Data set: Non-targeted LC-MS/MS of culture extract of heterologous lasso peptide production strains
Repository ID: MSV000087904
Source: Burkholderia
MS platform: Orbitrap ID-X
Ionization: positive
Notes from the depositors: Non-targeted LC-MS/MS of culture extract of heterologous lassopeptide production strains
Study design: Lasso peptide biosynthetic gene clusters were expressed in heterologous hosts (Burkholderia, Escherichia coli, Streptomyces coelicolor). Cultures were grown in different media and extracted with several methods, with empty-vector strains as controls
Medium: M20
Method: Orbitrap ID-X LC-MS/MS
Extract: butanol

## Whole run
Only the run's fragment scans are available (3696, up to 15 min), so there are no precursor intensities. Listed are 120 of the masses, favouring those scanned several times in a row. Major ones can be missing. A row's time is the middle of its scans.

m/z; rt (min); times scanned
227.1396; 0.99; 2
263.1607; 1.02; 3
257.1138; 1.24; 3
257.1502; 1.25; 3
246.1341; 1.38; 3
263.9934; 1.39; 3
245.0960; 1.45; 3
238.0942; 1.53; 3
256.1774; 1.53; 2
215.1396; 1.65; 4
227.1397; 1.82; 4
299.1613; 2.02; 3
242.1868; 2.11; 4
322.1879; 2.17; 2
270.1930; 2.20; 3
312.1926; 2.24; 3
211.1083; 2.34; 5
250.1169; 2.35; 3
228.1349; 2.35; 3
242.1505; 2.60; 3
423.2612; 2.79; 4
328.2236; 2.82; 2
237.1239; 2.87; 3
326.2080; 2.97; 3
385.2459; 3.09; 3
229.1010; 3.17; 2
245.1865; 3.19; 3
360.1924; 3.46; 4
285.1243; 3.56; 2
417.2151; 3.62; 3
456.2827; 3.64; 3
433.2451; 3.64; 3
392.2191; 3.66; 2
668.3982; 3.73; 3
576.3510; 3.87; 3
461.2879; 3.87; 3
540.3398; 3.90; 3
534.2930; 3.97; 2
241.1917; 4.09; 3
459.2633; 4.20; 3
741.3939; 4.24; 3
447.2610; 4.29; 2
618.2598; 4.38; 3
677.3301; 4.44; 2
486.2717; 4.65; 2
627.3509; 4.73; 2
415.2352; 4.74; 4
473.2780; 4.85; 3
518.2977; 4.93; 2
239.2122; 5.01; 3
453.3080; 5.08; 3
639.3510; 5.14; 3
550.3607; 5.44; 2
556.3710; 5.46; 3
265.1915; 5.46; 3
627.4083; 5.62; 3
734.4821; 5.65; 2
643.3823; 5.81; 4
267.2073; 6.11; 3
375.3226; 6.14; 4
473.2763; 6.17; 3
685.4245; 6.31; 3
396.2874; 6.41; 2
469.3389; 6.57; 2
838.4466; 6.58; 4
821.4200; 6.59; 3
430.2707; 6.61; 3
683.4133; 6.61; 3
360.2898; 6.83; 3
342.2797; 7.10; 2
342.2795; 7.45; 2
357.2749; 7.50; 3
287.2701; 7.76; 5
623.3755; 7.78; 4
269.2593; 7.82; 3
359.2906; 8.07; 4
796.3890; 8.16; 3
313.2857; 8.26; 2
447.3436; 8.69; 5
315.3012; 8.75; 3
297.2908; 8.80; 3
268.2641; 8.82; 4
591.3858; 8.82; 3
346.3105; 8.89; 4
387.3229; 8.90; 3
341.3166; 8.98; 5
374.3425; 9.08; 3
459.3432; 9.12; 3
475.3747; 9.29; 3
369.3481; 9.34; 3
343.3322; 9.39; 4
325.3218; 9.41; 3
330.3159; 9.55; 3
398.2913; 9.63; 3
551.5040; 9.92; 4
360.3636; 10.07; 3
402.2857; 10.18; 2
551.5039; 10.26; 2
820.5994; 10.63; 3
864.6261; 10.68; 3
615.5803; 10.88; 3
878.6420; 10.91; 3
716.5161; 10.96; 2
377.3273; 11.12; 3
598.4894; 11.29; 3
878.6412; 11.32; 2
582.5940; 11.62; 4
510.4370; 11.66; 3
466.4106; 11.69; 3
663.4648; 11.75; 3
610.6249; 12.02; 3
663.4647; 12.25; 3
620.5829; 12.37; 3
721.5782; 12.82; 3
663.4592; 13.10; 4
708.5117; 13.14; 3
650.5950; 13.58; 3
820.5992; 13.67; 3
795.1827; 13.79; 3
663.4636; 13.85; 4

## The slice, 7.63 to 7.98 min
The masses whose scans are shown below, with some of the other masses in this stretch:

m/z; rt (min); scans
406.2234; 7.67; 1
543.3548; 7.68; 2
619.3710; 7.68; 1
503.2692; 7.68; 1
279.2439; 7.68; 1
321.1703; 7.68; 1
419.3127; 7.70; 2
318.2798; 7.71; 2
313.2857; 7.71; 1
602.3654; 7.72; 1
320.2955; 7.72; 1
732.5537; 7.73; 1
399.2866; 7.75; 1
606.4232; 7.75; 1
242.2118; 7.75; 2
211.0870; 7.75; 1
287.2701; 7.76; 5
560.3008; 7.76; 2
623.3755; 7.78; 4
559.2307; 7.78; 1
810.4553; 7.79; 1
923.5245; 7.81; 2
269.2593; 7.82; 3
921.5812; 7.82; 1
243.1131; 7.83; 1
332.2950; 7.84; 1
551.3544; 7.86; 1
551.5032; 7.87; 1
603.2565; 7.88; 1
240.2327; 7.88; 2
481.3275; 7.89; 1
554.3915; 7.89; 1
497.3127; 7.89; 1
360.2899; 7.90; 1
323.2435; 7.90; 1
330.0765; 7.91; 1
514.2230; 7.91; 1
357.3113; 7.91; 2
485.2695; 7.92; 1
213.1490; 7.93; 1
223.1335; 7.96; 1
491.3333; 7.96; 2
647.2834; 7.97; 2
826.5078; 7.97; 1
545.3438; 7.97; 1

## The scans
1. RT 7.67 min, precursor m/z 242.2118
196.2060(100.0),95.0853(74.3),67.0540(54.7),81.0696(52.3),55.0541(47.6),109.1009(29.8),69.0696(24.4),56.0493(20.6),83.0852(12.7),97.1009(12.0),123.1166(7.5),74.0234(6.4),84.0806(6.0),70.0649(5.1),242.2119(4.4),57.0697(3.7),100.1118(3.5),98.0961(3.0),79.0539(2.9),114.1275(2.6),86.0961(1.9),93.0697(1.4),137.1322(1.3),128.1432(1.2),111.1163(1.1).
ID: C14H28NO2+; most likely C14H27NO2 as [M+H]+. No structure assigned. Estimated probability 0.84.

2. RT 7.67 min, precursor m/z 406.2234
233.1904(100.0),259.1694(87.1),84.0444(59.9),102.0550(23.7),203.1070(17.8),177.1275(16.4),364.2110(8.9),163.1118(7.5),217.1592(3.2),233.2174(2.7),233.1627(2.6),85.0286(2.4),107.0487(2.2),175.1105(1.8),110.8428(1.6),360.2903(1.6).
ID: The ion is C22H32NO6+. Estimated probability 0.96. Likely class: Carboxylic acids and derivatives.

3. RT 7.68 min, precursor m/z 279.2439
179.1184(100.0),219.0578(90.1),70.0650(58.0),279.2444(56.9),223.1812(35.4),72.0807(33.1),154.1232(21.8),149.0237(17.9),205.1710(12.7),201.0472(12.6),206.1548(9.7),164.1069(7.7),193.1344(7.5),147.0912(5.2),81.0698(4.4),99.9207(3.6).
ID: Neutral losses: C4H8 to 223.1812. By mass alone: 154.1232 C9H16NO+, 72.0807 C4H10N+, 70.0650 C4H8N+. Possible markers: 70.0650 (proline immonium). No confident formula. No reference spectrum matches.

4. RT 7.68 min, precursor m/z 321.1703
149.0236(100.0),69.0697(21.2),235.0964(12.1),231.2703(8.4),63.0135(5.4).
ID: C18H25O5+; most likely C18H24O5 as [M+H]+. No structure assigned. Estimated probability 0.72.

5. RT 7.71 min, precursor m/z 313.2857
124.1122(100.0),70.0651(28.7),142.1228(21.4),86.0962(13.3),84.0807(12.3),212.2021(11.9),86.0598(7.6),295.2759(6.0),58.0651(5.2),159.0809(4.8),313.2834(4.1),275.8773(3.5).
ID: The ion is C18H37N2O2+. Estimated probability 0.97.

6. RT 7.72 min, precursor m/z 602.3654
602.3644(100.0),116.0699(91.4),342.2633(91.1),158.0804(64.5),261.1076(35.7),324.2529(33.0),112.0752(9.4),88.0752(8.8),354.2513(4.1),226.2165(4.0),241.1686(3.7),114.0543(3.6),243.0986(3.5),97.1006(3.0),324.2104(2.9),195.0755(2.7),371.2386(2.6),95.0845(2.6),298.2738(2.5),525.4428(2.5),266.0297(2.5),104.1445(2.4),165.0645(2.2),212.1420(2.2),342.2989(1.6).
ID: By mass alone: 116.0699 C5H10NO2+, 88.0752 C4H10NO+. No confident formula. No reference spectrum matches.

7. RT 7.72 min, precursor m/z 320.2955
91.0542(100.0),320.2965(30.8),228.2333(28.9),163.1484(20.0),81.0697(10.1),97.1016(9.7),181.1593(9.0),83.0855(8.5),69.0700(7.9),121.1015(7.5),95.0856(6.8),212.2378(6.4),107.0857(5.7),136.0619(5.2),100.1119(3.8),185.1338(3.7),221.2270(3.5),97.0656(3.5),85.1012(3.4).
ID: The ion is C21H38NO+. Estimated probability 1.00. Likely class: Benzene and substituted derivatives.
Structure candidates for C21H38NO [M]+, most likely first: 18% benzyl-(2-hydroxydodecyl)-dimethylazanium, CCCCCCCCCCC(O)C[N+](C)(C)Cc1ccccc1; 12% benzyl-(12-hydroxydodecyl)-dimethylazanium, C[N+](C)(CCCCCCCCCCCCO)Cc1ccccc1; 5% benzyl-(11-hydroxydodecyl)-dimethylazanium, CC(O)CCCCCCCCCC[N+](C)(C)Cc1ccccc1; 65% none of these

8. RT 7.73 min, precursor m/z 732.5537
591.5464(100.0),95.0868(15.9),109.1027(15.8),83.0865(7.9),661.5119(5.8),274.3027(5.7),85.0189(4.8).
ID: A weak lead: PA 37:2, C40H75O8P, [M+NH4]+. This scan alone may not settle the call. Estimated probability 0.68.

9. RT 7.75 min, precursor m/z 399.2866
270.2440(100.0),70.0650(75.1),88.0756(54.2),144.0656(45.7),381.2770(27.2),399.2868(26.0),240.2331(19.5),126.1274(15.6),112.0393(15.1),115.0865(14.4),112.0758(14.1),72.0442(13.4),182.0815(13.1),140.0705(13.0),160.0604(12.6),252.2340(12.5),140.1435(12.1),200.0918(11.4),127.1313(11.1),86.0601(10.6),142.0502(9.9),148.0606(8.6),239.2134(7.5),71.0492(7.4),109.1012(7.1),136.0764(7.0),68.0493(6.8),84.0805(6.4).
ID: Formula only (level 4): C21H38N2O5, [M+H]+.

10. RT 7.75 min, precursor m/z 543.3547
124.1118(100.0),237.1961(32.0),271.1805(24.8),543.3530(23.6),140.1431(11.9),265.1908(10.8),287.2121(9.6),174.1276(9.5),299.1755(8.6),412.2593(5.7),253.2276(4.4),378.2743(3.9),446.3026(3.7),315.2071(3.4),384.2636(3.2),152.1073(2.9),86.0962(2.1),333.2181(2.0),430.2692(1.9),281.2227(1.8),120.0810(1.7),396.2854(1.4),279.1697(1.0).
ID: Best ion formula, uncertain: C30H47N4O5+. Estimated probability 0.51.

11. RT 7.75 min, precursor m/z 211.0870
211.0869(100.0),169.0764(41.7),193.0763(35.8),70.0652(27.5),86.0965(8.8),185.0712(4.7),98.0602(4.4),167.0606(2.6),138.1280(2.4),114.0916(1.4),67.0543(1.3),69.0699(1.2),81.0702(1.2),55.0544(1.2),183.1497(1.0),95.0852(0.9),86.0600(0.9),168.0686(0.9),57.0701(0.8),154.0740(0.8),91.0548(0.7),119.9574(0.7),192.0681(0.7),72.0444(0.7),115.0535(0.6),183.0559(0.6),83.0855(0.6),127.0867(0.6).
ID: Neutral losses: H2O to 193.0763, C2H2O to 169.0764. [M+H]+ of C13H10N2O, probably 1-acetyl beta carboline, CC(=O)c1nccc2c1[nH]c1ccccc12. Estimated probability 0.90. Likely class: Harmala alkaloids.
Structure candidates for C13H10N2O [M+H]+, most likely first: 90% 1-acetyl beta carboline, CC(=O)c1nccc2c1[nH]c1ccccc12; 10% none of these

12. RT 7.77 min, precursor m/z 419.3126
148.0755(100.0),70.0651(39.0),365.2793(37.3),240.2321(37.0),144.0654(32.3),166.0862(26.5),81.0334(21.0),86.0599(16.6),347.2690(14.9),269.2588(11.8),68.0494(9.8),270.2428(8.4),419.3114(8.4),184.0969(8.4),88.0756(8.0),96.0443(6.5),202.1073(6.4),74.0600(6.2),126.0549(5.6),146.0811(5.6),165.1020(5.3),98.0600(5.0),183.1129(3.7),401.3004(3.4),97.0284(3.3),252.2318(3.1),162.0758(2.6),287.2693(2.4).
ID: C21H43N2O6+ fits the precursor's mass; [M+H]+ of C21H42N2O6. Structure not assigned.

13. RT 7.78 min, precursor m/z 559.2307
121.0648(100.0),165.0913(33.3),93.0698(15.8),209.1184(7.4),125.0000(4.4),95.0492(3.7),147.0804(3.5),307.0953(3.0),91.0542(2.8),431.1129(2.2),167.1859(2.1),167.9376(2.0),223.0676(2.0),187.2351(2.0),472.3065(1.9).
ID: Best ion formula, uncertain: C26H40O11P+. Estimated probability 0.81.

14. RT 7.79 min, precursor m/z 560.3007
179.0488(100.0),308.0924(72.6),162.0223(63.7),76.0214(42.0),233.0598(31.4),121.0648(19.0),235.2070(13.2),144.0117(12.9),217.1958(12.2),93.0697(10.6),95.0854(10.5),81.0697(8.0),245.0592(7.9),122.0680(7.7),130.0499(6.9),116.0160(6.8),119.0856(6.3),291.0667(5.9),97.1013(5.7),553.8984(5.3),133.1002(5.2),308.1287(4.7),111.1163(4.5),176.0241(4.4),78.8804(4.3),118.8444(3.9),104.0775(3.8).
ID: C26H46N3O8S+; most likely C26H45N3O8S as [M+H]+. No structure assigned. Estimated probability 0.79. Likely class: Carboxylic acids and derivatives.

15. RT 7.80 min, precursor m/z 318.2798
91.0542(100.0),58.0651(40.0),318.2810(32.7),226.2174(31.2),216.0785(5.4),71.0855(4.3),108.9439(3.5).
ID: The ion is C21H36NO+. Estimated probability 1.00. Likely class: Benzene and substituted derivatives.

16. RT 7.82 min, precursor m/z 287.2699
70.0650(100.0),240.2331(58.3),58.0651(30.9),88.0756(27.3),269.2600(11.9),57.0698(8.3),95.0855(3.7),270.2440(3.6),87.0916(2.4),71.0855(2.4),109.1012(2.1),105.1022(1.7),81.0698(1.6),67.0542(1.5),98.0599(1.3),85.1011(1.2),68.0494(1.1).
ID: C16H35N2O2+; most likely C16H34N2O2 as [M+H]+. No structure assigned. Estimated probability 0.99.

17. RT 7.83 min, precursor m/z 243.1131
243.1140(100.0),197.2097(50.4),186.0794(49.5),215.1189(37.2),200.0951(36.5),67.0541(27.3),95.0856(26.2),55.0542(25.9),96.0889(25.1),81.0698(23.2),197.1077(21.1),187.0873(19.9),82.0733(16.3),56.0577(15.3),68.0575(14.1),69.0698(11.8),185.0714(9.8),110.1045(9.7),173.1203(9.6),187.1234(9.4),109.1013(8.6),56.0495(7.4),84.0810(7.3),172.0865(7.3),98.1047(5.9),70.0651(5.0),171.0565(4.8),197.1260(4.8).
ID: Neutral losses: CO to 215.1189, CH2O2 to 197.1077. Best ion formula, uncertain: C14H15N2O2+. Estimated probability 0.79.

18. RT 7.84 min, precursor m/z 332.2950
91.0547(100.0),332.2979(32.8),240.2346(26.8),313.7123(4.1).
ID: The ion is C22H38NO+. Estimated probability 1.00.

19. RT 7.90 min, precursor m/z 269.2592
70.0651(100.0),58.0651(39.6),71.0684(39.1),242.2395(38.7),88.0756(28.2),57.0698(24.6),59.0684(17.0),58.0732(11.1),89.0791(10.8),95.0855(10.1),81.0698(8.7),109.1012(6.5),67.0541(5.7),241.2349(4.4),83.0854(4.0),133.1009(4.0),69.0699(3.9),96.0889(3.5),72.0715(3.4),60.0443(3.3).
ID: Comes out with scan 16, and together they fit one molecule, C16H34N2O2, as [M+H]+ there and [M+H-H2O]+ here. That would make the ion C16H33N2O+.
Structure candidates for C16H32N2O [M+H]+, most likely first: 14% 2-(2-undecyl-4,5-dihydroimidazol-1-yl)ethanol, CCCCCCCCCCCC1=NCCN1CCO; 86% none of these

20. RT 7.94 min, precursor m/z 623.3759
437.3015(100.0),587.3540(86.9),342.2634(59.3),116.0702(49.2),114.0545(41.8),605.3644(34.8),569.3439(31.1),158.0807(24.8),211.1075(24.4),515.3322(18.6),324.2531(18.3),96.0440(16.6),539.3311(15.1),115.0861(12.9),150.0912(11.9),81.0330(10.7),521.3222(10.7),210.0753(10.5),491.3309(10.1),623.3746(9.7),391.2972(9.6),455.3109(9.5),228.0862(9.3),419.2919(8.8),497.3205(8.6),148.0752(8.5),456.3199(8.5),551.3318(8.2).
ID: Neutral losses: H2O to 605.3644, 2 H2O to 587.3540, 3 H2O to 569.3439, C5H8O4 to 491.3309. By mass alone: 150.0912 C9H12NO+, 116.0702 C5H10NO2+, 115.0861 C5H11N2O+, 114.0545 C5H8NO2+. No confident formula. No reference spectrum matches.

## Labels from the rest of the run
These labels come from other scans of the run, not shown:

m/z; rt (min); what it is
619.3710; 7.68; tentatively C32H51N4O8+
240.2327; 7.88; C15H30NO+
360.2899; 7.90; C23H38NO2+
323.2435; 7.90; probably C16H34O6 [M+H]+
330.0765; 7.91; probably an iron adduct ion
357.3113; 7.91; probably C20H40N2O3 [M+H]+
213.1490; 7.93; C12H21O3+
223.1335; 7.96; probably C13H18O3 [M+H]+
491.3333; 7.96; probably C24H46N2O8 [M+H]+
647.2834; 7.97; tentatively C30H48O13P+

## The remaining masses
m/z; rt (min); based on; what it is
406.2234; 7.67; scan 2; C22H32NO6+
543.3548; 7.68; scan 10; tentatively C30H47N4O5+
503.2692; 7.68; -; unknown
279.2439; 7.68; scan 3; unknown
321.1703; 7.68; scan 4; probably C18H24O5 [M+H]+
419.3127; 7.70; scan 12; probably C21H42N2O6 [M+H]+
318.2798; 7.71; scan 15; C21H36NO+
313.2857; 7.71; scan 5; C18H37N2O2+
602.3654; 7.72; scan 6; unknown
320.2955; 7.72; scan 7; C21H38NO+
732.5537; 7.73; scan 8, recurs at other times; tentatively PA 37:2, C40H75O8P [M+NH4]+ (perhaps background, or a peak's tail)
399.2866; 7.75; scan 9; probably C21H38N2O5 [M+H]+
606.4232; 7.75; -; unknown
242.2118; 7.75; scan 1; probably C14H27NO2 [M+H]+
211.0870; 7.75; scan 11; likely 1-acetyl beta carboline, C13H10N2O [M+H]+
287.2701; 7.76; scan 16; probably C16H34N2O2 [M+H]+
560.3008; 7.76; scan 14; probably C26H45N3O8S [M+H]+
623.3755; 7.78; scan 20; unknown
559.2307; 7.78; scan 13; tentatively C26H40O11P+
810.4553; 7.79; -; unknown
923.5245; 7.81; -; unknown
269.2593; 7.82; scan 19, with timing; probably [M+H-H2O]+ of the molecule that gives 287.2701 (C16H34N2O2)
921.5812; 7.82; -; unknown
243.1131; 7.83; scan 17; tentatively C14H15N2O2+
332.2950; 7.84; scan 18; C22H38NO+
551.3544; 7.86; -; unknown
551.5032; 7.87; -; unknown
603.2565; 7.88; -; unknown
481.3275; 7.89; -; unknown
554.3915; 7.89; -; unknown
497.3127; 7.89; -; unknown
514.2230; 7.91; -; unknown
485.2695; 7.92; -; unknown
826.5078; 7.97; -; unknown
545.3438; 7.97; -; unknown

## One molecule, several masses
- At 7.76 min, 2 masses probably come from one molecule, C16H34N2O2: 287.2701 [M+H]+ and 269.2593 [M+H-H2O]+.